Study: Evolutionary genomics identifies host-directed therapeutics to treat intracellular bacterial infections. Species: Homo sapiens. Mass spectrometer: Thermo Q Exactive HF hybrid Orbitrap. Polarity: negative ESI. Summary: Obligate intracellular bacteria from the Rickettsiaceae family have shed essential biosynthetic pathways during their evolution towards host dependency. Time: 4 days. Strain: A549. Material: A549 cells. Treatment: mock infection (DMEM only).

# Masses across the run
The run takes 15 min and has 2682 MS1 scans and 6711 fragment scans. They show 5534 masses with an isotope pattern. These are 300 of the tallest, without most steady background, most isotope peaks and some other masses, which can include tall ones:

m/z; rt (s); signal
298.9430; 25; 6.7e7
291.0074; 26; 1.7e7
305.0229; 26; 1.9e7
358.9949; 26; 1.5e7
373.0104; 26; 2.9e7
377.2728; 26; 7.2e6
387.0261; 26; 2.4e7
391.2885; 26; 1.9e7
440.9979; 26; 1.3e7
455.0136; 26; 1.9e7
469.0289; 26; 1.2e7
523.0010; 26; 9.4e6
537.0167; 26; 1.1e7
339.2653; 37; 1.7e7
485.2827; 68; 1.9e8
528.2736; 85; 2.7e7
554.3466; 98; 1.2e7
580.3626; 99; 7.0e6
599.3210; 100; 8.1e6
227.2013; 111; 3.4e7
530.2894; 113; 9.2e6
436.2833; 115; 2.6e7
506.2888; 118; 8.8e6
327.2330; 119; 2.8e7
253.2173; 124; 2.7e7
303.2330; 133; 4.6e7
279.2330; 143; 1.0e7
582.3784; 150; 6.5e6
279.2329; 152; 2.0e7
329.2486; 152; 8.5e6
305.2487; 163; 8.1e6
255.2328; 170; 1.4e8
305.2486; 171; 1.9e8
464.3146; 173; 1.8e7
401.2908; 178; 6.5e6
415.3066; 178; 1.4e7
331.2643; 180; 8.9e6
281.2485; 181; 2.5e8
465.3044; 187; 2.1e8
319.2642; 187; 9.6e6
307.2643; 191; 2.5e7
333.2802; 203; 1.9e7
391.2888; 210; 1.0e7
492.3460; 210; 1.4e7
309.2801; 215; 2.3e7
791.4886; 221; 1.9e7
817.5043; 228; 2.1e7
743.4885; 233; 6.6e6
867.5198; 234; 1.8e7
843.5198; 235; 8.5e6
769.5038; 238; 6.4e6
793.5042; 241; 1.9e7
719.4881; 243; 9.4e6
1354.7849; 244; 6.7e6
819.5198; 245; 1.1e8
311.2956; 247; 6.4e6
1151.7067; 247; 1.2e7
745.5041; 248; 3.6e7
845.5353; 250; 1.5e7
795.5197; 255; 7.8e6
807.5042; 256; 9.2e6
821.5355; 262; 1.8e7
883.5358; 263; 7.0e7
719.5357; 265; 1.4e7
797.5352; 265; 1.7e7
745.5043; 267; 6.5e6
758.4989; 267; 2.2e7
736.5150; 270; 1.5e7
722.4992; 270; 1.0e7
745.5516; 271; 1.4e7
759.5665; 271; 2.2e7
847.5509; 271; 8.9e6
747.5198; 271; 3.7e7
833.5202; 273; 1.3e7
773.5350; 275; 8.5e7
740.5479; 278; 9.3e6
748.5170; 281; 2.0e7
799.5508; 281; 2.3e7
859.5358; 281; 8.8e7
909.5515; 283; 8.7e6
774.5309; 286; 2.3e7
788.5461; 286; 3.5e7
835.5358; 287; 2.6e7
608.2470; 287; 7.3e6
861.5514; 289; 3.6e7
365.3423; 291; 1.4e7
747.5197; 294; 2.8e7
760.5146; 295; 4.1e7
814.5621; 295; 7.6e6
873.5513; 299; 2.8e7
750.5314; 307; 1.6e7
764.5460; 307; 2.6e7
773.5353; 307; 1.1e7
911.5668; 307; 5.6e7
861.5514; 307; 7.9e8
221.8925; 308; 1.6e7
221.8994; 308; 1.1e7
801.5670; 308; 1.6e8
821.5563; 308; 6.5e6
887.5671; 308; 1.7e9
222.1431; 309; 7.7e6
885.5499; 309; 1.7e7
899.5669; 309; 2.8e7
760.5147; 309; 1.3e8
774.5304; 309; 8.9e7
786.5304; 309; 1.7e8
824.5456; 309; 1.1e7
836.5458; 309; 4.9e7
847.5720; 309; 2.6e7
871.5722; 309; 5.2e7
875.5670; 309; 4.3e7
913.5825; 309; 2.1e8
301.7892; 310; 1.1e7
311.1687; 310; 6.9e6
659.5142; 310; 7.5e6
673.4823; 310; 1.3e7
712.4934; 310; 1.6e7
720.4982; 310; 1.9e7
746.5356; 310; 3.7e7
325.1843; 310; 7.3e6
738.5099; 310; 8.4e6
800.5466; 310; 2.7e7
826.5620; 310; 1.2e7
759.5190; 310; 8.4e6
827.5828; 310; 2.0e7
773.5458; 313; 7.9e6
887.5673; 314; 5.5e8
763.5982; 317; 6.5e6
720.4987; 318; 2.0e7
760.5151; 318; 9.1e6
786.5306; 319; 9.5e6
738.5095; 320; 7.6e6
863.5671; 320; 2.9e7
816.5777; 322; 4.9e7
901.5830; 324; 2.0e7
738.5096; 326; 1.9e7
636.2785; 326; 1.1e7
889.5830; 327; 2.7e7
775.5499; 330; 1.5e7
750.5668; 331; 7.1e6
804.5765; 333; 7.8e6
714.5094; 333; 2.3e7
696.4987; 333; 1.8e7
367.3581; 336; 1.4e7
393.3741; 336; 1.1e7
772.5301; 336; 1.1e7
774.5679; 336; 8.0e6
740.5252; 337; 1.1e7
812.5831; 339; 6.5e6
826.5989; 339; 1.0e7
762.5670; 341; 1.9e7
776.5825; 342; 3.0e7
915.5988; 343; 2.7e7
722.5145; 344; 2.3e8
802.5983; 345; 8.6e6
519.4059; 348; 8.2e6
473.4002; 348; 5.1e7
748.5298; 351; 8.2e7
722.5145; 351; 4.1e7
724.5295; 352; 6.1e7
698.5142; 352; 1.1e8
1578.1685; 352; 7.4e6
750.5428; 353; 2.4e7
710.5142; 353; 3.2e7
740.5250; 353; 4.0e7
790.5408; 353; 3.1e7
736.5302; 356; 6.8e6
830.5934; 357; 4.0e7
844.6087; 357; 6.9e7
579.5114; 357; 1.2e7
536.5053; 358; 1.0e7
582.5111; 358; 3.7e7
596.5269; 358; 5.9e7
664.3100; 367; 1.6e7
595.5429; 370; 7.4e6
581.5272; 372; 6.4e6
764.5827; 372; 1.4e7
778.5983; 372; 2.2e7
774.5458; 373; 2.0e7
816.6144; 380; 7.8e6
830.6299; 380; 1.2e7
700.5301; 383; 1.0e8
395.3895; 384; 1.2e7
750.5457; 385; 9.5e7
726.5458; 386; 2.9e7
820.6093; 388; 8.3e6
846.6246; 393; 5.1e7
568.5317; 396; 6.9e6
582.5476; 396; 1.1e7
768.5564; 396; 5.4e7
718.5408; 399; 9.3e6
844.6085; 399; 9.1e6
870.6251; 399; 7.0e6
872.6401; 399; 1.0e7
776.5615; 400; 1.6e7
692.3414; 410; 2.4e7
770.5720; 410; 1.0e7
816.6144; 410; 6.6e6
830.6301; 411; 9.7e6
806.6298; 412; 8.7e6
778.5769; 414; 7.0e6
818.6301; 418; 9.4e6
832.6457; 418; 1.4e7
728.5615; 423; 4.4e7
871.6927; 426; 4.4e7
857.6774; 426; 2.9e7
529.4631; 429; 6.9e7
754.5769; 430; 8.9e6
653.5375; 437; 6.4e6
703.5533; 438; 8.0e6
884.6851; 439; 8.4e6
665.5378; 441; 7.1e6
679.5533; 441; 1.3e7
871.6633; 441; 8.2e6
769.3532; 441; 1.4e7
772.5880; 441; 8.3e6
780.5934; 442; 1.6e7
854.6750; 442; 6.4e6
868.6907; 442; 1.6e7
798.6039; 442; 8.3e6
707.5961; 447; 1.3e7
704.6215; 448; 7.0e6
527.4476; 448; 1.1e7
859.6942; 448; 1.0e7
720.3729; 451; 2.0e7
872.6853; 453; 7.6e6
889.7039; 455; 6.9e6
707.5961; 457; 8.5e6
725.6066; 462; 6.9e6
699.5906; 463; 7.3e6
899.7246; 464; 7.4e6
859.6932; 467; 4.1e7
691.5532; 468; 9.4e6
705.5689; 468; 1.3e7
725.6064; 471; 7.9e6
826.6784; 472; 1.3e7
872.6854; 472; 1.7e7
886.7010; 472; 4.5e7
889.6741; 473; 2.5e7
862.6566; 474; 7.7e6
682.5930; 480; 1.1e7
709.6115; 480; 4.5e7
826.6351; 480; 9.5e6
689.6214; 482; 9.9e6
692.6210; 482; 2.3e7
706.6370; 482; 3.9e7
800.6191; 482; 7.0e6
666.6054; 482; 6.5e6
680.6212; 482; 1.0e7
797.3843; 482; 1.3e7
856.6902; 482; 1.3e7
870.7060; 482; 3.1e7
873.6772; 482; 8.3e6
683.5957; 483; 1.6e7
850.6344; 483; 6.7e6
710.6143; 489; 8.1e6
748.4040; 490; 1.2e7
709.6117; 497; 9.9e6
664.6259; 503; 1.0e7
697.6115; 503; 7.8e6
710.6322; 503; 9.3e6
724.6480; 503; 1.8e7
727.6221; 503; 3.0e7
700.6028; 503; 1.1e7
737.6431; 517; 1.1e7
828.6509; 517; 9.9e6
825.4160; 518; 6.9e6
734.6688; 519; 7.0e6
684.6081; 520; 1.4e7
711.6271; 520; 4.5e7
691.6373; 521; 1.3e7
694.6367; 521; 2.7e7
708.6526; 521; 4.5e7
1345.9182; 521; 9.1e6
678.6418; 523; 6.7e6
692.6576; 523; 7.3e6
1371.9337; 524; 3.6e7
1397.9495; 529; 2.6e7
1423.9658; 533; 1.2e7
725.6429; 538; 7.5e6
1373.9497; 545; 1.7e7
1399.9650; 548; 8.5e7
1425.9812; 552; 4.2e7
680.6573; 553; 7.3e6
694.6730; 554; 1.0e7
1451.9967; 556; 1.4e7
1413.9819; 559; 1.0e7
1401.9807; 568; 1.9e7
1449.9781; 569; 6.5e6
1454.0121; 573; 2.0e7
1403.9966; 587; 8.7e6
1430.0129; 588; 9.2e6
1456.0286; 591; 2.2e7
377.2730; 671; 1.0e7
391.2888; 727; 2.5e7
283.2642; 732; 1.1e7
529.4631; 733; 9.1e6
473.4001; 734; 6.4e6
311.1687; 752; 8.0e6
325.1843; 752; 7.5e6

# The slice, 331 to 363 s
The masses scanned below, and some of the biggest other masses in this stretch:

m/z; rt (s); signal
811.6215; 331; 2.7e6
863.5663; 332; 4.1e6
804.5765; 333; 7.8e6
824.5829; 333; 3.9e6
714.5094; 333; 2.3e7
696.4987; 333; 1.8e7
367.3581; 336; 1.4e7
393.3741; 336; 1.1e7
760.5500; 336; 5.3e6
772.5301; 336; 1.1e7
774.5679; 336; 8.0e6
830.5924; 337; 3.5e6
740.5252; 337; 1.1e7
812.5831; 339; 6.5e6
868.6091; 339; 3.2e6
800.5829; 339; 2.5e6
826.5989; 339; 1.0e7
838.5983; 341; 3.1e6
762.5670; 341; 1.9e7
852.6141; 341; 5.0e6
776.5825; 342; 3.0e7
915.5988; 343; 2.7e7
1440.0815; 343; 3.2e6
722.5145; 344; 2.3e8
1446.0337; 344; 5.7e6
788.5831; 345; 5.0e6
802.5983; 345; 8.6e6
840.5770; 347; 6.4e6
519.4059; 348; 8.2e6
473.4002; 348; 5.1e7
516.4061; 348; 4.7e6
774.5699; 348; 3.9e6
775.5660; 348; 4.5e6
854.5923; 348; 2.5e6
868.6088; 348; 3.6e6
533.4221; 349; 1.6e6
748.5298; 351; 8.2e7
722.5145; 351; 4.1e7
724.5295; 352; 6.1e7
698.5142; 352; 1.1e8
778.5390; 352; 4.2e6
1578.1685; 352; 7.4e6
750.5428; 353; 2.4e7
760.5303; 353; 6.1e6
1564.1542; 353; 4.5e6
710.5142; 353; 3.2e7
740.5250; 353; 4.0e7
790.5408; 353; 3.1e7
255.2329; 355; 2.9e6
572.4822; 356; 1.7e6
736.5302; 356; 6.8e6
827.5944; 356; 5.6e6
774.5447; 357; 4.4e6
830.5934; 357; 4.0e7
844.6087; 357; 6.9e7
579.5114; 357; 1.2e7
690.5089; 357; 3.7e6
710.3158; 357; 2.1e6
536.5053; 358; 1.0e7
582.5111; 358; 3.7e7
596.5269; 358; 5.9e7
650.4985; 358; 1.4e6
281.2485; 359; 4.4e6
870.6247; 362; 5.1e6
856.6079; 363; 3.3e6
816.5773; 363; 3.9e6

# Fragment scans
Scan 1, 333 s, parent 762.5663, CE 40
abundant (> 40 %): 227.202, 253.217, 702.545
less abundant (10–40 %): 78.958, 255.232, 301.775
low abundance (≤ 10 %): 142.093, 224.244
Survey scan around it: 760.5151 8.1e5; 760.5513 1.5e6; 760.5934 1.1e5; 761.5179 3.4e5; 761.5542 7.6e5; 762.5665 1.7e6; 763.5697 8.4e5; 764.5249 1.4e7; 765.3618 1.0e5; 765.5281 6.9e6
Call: C41H81NO9P-; most likely C40H80NO7P as [M+HCOO]-. No structure assigned. (p = 0.95).
Assigned peaks: 227.202: C14H27O2- | 253.217: C16H29O2- | 255.232: C16H31O2- | 702.545: C39H77NO7P- (C2H4O2 lost)

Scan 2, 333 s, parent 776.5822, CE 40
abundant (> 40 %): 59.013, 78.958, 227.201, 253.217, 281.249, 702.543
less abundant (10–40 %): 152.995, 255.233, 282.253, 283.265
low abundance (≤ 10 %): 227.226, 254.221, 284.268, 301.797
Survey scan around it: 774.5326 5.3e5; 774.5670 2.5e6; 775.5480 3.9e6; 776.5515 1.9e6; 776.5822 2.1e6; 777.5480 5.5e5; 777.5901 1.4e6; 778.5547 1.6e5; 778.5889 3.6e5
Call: Elutes with scan 1, and the two masses fit one molecule, C40H80NO7P, as [M+HCOO]- there and [M+CH3COO]- here. Lipid PC O-32:1 (C40H80NO7P, [M+CH3COO]-); chains and positions are not fixed. (p = 0.97).
Assigned peaks: 152.995: C3H6O5P- | 227.201: C14H27O2- | 253.217: C16H29O2- | 255.233: C16H31O2- | 281.249: C18H33O2- | 702.543: C39H77NO7P- (C3H6O2 lost)

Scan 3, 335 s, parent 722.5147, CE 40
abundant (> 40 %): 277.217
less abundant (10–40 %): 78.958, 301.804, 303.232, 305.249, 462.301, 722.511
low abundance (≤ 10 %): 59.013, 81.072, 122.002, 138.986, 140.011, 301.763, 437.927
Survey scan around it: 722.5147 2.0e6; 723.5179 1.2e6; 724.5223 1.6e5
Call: C41H73NO7P-; most likely C41H74NO7P as [M-H]-. No structure assigned. (p = 0.98). Likely class: Glycerophospholipids.
Assigned peaks: 78.958: O3P- | 140.011: C2H7NO4P- | 277.217: C18H29O2- | 303.232: C20H31O2- | 305.249: C20H33O2- | 722.511: precursor

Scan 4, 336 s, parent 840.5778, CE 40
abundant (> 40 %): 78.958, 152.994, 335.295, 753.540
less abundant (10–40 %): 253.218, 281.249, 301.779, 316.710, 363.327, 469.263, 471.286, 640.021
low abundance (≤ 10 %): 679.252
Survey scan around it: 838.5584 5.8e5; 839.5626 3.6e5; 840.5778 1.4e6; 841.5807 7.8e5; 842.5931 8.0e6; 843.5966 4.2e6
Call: Level 3: PS 40:3 | C46H84NO10P | [M-H]-. Sum composition; the individual chains are not resolved.
Assigned peaks: 281.249: C18H33O2- | 335.295: C22H39O2- | 363.327: C24H43O2-

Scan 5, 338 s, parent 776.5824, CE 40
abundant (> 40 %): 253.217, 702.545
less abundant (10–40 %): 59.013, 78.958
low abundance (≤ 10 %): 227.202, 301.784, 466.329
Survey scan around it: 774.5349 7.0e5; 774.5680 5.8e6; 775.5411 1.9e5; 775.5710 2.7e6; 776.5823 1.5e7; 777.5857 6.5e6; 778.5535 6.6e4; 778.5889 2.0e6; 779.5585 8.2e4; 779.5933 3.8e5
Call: Comes out with scan 1, and together they fit one molecule, C40H80NO7P, as [M+HCOO]- there and [M+CH3COO]- here. The ion is then C42H83NO9P-.
Assigned peaks: 253.217: C16H29O2- | 466.329: C23H49NO6P- | 702.545: C39H77NO7P- (C3H6O2 lost)

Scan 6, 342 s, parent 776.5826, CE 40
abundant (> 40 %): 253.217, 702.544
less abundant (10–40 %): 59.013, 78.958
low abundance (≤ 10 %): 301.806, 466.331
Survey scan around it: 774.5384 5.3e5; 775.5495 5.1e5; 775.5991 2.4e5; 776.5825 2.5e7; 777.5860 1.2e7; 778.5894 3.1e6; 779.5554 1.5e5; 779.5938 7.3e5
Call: Appears at about the same time as scan 1, and together they fit one molecule, C40H80NO7P, as [M+HCOO]- there and [M+CH3COO]- here. The ion is then C42H83NO9P-.
Assigned peaks: 253.217: C16H29O2- | 466.331: C23H49NO6P- | 702.544: C39H77NO7P- (C3H6O2 lost)

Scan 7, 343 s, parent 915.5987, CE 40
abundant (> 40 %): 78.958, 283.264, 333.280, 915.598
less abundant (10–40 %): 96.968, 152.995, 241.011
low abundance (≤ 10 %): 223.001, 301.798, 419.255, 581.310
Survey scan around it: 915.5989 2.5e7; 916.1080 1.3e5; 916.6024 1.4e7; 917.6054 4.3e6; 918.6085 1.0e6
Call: Level 3: PI 18:0_22:3 | C49H89O13P | [M-H]-. Chain lengths come from the fragments; sn-positions and double-bond positions are open.
Assigned peaks: 223.001: C6H8O7P- | 241.011: C6H10O8P- | 283.264: C18H35O2- | 333.280: C22H37O2- | 581.310: C27H50O11P- | 915.598: precursor

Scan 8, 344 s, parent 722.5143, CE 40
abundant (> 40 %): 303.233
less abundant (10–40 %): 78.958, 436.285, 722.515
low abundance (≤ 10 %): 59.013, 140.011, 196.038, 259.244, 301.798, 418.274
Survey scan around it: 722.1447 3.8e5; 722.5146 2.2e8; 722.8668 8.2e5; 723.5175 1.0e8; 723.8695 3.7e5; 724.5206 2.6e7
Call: Ion formula C41H73NO7P-; adduct and structure open. (p = 1.00). Likely class: Glycerophospholipids.
Assigned peaks: 140.011: C2H7NO4P- | 303.233: C20H31O2- | 722.515: precursor

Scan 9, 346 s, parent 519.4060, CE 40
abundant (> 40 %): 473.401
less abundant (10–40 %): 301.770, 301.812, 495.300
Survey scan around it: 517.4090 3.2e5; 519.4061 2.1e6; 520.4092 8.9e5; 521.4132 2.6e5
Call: Ion formula C32H55O5-; adduct and structure open. A better scan would help confirm this. (p = 0.90).
Assigned peaks: 473.401: C31H53O3- (CH2O2 lost)

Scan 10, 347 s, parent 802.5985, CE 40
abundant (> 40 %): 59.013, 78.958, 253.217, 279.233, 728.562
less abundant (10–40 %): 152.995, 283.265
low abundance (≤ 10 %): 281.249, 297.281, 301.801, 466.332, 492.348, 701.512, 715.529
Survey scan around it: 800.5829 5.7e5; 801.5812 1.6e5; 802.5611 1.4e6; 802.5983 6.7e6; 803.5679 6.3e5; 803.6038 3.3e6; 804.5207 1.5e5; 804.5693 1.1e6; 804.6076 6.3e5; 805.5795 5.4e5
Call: Likely the lipid PC O-34:2 (C42H82NO7P, [M+CH3COO]-). (p = 0.86).
Assigned peaks: 152.995: C3H6O5P- | 253.217: C16H29O2- | 279.233: C18H31O2- | 281.249: C18H33O2- | 283.265: C18H35O2- | 297.281: C19H37O2- | 701.512: C39H74O8P- (C5H11NO lost) | 715.529: C40H76O8P- (C4H9NO lost)

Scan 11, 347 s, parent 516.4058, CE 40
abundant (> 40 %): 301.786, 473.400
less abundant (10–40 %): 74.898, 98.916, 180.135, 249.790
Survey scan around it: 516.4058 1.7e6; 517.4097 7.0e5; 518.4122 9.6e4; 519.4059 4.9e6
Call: Best ion formula, uncertain: C32H54NO4-. A better scan would help confirm this. Some main peaks are unassigned, so the spectrum may be mixed.

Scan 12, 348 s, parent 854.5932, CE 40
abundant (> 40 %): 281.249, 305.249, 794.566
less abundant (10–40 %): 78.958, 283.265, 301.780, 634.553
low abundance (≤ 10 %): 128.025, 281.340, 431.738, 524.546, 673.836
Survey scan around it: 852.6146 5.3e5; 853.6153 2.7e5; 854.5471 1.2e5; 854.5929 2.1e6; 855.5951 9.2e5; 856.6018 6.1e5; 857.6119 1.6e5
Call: The fragments point to phosphatidylcholine: PC 18:1_20:3, C46H84NO8P, [M+HCOO]-. Double-bond positions are not determined.
Assigned peaks: 78.958: O3P- | 281.249: C18H33O2- | 283.265: C18H35O2- | 305.249: C20H33O2- | 634.553: C36H77NO5P-

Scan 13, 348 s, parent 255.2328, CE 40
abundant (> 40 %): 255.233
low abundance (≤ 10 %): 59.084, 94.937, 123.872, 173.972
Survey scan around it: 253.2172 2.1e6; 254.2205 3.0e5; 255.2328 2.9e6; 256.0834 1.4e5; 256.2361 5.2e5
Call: Best ion formula, uncertain: C16H31O2-. A better scan would help confirm this.

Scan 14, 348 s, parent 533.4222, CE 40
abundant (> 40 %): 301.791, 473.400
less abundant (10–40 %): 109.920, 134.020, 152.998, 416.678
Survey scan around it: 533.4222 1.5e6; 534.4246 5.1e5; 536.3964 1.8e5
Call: Elutes with scan 9, and the two masses fit one molecule, C31H54O3, as [M+HCOO]- there and [M+CH3COO]- here. That would make the ion C33H57O5-.

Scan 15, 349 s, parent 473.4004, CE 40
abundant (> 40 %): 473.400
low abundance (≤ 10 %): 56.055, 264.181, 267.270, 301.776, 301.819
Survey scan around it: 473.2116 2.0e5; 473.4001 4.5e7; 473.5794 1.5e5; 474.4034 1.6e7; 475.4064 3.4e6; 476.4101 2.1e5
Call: Appears at about the same time as scan 9, and together they fit one molecule, C31H54O3, as [M+HCOO]- there and [M-H]- here. The ion is then C31H53O3-.

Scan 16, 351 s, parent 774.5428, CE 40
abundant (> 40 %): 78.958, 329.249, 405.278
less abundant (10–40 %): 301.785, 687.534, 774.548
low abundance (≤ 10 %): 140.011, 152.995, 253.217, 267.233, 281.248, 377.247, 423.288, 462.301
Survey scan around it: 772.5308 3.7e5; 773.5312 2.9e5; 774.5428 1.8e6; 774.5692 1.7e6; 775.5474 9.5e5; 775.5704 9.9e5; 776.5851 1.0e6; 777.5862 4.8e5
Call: Best ion formula, uncertain: C45H77NO7P-. A better scan would help confirm this.

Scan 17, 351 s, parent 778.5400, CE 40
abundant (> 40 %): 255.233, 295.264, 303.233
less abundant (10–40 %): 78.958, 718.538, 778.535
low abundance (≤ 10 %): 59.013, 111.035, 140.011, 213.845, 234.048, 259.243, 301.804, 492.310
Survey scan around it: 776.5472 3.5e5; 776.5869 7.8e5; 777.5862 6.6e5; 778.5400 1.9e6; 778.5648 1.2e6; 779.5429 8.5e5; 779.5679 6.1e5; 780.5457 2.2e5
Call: Fragments are those of a phosphatidylethanolamine. Mass fits PE 19:1_20:4, C44H78NO8P, as [M-H]-. Chain lengths come from the fragments; sn-positions and double-bond positions are open.
Assigned peaks: 59.013: C2H3O2- | 140.011: C2H7NO4P- | 255.233: C16H31O2- | 259.243: C19H31- | 295.264: C19H35O2- | 303.233: C20H31O2- | 492.310: C24H47NO7P- | 778.535: precursor

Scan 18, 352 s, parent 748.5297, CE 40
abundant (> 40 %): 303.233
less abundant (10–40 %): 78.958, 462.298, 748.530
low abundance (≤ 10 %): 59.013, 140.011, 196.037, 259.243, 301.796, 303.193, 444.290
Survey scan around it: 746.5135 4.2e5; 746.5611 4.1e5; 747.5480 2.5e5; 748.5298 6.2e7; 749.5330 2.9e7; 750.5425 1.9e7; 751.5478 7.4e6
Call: C43H75NO7P-; most likely C43H76NO7P as [M-H]-. No structure assigned. (p = 0.99).
Assigned peaks: 140.011: C2H7NO4P- | 259.243: C19H31- | 303.233: C20H31O2- | 462.298: C23H45NO6P- | 748.530: precursor

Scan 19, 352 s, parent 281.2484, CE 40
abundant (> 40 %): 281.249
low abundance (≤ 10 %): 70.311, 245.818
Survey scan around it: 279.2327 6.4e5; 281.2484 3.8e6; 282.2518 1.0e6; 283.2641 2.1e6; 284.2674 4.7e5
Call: Best ion formula, uncertain: C18H33O2-. A better scan would help confirm this.

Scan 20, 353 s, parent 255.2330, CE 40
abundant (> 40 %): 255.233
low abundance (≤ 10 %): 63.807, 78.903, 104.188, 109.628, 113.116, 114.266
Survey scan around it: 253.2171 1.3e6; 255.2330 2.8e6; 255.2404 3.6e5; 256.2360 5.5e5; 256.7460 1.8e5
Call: Best ion formula, uncertain: C16H31O2-. A better scan would help confirm this.

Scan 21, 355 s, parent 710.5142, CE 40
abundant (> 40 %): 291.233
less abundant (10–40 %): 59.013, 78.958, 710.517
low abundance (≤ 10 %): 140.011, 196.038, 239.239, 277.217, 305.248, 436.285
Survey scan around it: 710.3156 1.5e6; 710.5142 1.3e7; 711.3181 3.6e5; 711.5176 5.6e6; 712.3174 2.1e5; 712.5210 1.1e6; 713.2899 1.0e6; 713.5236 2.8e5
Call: Best ion formula, uncertain: C40H73NO7P-.
Assigned peaks: 140.011: C2H7NO4P- | 196.038: C5H11NO5P- | 277.217: C18H29O2- | 291.233: C19H31O2- | 305.248: C20H33O2- | 710.517: precursor

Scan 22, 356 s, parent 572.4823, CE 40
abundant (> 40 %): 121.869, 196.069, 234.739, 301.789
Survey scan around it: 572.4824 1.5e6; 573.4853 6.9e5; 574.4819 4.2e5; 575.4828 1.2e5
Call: Ion formula C34H67ClNO3-; adduct and structure open. This ion alone may not settle the call. Some main peaks are unassigned, so the spectrum may be mixed.

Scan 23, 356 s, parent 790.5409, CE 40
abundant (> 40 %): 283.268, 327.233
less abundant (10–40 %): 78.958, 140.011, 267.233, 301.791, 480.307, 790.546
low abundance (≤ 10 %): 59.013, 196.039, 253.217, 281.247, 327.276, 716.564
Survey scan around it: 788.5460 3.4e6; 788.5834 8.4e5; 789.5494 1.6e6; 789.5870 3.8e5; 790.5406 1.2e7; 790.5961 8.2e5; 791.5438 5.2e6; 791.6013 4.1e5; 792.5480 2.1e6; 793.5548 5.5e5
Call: C45H77NO8P-; most likely C45H78NO8P as [M-H]-. No structure assigned.

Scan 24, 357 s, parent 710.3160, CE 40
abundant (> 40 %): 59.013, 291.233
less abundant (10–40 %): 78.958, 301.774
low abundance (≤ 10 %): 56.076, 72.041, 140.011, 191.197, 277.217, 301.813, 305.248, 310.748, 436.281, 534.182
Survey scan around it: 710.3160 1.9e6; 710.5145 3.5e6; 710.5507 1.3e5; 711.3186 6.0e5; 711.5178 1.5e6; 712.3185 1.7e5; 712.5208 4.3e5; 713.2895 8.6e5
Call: Tentative formulas, best first: C33H48N3O14-, score 0.09. The spectrum may be mixed.

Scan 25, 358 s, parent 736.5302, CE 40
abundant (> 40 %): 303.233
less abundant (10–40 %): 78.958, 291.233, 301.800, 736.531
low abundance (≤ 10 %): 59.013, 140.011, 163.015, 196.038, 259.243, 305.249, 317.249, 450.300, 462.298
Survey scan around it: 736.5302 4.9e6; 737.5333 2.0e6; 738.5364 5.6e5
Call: Best ion formula, uncertain: C42H75NO7P-.
Assigned peaks: 140.011: C2H7NO4P- | 196.038: C5H11NO5P- | 259.243: C19H31- | 291.233: C19H31O2- | 303.233: C20H31O2- | 317.249: C21H33O2- | 450.300: C22H45NO6P- | 462.298: C23H45NO6P- | 736.531: precursor

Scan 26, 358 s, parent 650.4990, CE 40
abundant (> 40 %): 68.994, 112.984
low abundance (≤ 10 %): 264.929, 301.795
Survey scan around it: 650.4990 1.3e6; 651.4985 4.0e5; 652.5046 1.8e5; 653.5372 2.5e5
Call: Best ion formula, uncertain: C36H69NNaO7-. This ion alone may not settle the call.

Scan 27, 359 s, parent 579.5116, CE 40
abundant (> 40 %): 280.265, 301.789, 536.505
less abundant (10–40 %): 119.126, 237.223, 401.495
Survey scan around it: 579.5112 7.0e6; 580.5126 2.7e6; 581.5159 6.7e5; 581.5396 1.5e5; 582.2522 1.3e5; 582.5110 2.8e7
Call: C35H67N2O4-; most likely C35H68N2O4 as [M-H]-. No structure assigned. (p = 0.71).
Chance of each structure for C35H68N2O4 [M-H]-: CCCCCCCCCCCCCC=CC(O)C(COC(N)=O)NC(=O)CCCCCCCCCCCCCCC (in silico) (12%) | other (88%)
Assigned peaks: 237.223: C16H29O- | 280.265: C18H34NO- | 536.505: C34H66NO3- (HNCO lost)

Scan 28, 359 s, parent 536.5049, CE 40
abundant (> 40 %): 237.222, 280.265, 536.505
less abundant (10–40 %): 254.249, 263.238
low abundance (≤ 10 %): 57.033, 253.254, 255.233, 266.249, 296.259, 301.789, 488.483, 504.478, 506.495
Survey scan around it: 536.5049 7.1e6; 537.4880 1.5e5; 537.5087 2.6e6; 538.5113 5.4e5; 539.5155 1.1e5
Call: Elutes with scan 27, which has this ion among its fragments, so it may be a piece formed before the scan. Going by this scan only: [M-H]- of Cer 34:1;O2, C34H67NO3; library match, given at the level the spectrum supports. Only the total of carbons and double bonds is known. (ceramide).
Assigned peaks: 237.222: C16H29O- | 254.249: C16H32NO- | 255.233: C16H31O2- | 263.238: C18H31O- | 280.265: C18H34NO- | 296.259: C18H34NO2- | 488.483: C33H62NO- (CH4O2 lost) | 504.478: C33H62NO2- (CH4O lost) | 506.495: C33H64NO2- (CH2O lost) | 536.505: precursor

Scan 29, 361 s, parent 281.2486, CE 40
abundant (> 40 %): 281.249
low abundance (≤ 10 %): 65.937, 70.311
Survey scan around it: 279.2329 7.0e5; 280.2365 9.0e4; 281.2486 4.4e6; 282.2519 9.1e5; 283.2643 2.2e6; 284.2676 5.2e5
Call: Best ion formula, uncertain: C18H33O2-. A better scan would help confirm this.

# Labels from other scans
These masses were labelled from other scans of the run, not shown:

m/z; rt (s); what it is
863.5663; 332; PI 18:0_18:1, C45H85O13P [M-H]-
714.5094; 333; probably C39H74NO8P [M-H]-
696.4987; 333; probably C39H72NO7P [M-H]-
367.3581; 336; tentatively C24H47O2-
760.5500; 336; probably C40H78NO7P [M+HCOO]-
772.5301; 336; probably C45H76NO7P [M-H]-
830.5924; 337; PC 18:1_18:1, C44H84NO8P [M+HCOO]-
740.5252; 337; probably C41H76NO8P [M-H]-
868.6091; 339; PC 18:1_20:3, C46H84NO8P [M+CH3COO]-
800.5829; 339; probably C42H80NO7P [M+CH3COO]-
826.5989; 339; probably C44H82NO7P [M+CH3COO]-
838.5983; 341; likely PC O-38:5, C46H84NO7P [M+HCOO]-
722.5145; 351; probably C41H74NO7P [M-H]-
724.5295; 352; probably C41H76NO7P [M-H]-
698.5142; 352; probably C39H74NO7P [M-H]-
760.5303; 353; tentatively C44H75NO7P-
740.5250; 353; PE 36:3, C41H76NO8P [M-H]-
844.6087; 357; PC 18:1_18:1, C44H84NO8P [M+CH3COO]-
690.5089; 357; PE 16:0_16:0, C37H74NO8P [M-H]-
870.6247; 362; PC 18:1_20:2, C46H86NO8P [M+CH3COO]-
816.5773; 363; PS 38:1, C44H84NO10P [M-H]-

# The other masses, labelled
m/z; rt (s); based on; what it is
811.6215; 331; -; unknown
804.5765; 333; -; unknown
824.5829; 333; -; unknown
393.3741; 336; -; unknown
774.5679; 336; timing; probably [M+CH3COO]- of the molecule that gives 760.5500 (C40H78NO7P)
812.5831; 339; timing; probably [M+HCOO]- of the molecule that gives 826.5989 (C44H82NO7P)
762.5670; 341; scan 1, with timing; probably [M+HCOO]- of the molecule that gives 776.5825 (PC O-32:1)
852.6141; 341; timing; probably [M+CH3COO]- of the molecule that gives 838.5983 (likely PC O-38:5)
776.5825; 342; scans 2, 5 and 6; PC O-32:1, C40H80NO7P [M+CH3COO]-
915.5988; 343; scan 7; PI 18:0_22:3, C49H89O13P [M-H]-
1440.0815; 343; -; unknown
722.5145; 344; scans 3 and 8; probably C41H74NO7P [M-H]-
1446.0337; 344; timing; probably [2M-H]- of the molecule that gives 722.5145 (C41H74NO7P)
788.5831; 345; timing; probably [M+HCOO]- of the molecule that gives 802.5983 (likely PC O-34:2)
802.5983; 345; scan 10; likely PC O-34:2, C42H82NO7P [M+CH3COO]-
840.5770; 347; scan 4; PS 40:3, C46H84NO10P [M-H]-
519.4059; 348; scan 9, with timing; probably [M+HCOO]- of the molecule that gives 473.4002 (C31H54O3)
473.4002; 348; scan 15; probably C31H53O3-, which with 519.4059 and 533.4221 fits [M-H]- of C31H54O3
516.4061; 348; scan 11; tentatively C32H54NO4- (the spectrum may be mixed)
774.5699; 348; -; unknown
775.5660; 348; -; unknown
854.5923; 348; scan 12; PC 18:1_20:3, C46H84NO8P [M+HCOO]-
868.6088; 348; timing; probably [M+CH3COO]- of the molecule that gives 854.5923 (PC 18:1_20:3)
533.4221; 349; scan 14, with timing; probably [M+CH3COO]- of the molecule that gives 473.4002 (C31H54O3)
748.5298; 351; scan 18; probably C43H76NO7P [M-H]-
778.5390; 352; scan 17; PE 19:1_20:4, C44H78NO8P [M-H]-
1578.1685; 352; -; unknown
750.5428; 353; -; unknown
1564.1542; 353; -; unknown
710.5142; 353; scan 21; tentatively C40H73NO7P-
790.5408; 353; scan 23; probably C45H78NO8P [M-H]-
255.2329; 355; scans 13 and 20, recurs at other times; tentatively C16H31O2- (perhaps background, or a peak's tail)
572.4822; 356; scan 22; probably C34H67ClNO3- (the spectrum may be mixed)
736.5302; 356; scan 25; tentatively C42H75NO7P-
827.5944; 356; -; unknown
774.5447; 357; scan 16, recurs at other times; tentatively C45H77NO7P- (perhaps background, or a peak's tail)
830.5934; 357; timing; probably [M+HCOO]- of the molecule that gives 844.6087 (PC 18:1_18:1)
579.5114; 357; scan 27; probably C35H68N2O4 [M-H]-
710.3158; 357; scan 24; unknown
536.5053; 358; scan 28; putatively Cer 34:1;O2, C34H67NO3 [M-H]-
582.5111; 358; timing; probably [M+HCOO]- of the molecule that gives 536.5053 (putatively Cer 34:1;O2)
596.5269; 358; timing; probably [M+CH3COO]- of the molecule that gives 536.5053 (putatively Cer 34:1;O2)
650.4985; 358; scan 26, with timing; tentatively C36H69NNaO7-, though it may just be [M+CF3COO]- of the molecule that gives 536.5053 (putatively Cer 34:1;O2)
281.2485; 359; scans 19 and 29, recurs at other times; tentatively C18H33O2- (perhaps background, or a peak's tail)
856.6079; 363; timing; probably [M+HCOO]- of the molecule that gives 870.6247 (PC 18:1_20:2)

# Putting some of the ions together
- At 336 s, 2 masses probably come from one molecule, C40H78NO7P: 760.5500 [M+HCOO]- and 774.5679 [M+CH3COO]-.
- At 339 s, 2 masses probably come from one molecule, C44H82NO7P: 826.5989 [M+CH3COO]- and 812.5831 [M+HCOO]-.
- At 341 s, 2 masses probably come from one molecule, likely PC O-38:5 (C46H84NO7P): 838.5983 [M+HCOO]- and 852.6141 [M+CH3COO]-.
- At 342 s, 2 masses probably come from one molecule, PC O-32:1 (C40H80NO7P): 776.5825 [M+CH3COO]- and 762.5670 [M+HCOO]-.
- At 344 s, 2 masses probably come from one molecule, C41H74NO7P: 722.5145 [M-H]- and 1446.0337 [2M-H]-.
- At 345 s, 2 masses probably come from one molecule, likely PC O-34:2 (C42H82NO7P): 802.5983 [M+CH3COO]- and 788.5831 [M+HCOO]-.
- At 348 s, 2 masses probably come from one molecule, PC 18:1_20:3 (C46H84NO8P): 854.5923 [M+HCOO]- and 868.6088 [M+CH3COO]-.
- At 348 s, 3 masses probably come from one molecule, C31H54O3: 473.4002 [M-H]-, 519.4059 [M+HCOO]- and 533.4221 [M+CH3COO]-.
- At 357 s, 2 masses probably come from one molecule, PC 18:1_18:1 (C44H84NO8P): 844.6087 [M+CH3COO]- and 830.5934 [M+HCOO]-.
- At 358 s, 3 masses probably come from one molecule, putatively Cer 34:1;O2 (C34H67NO3): 536.5053 [M-H]-, 582.5111 [M+HCOO]- and 596.5269 [M+CH3COO]-.
- At 362 s, 2 masses probably come from one molecule, PC 18:1_20:2 (C46H86NO8P): 870.6247 [M+CH3COO]- and 856.6079 [M+HCOO]-.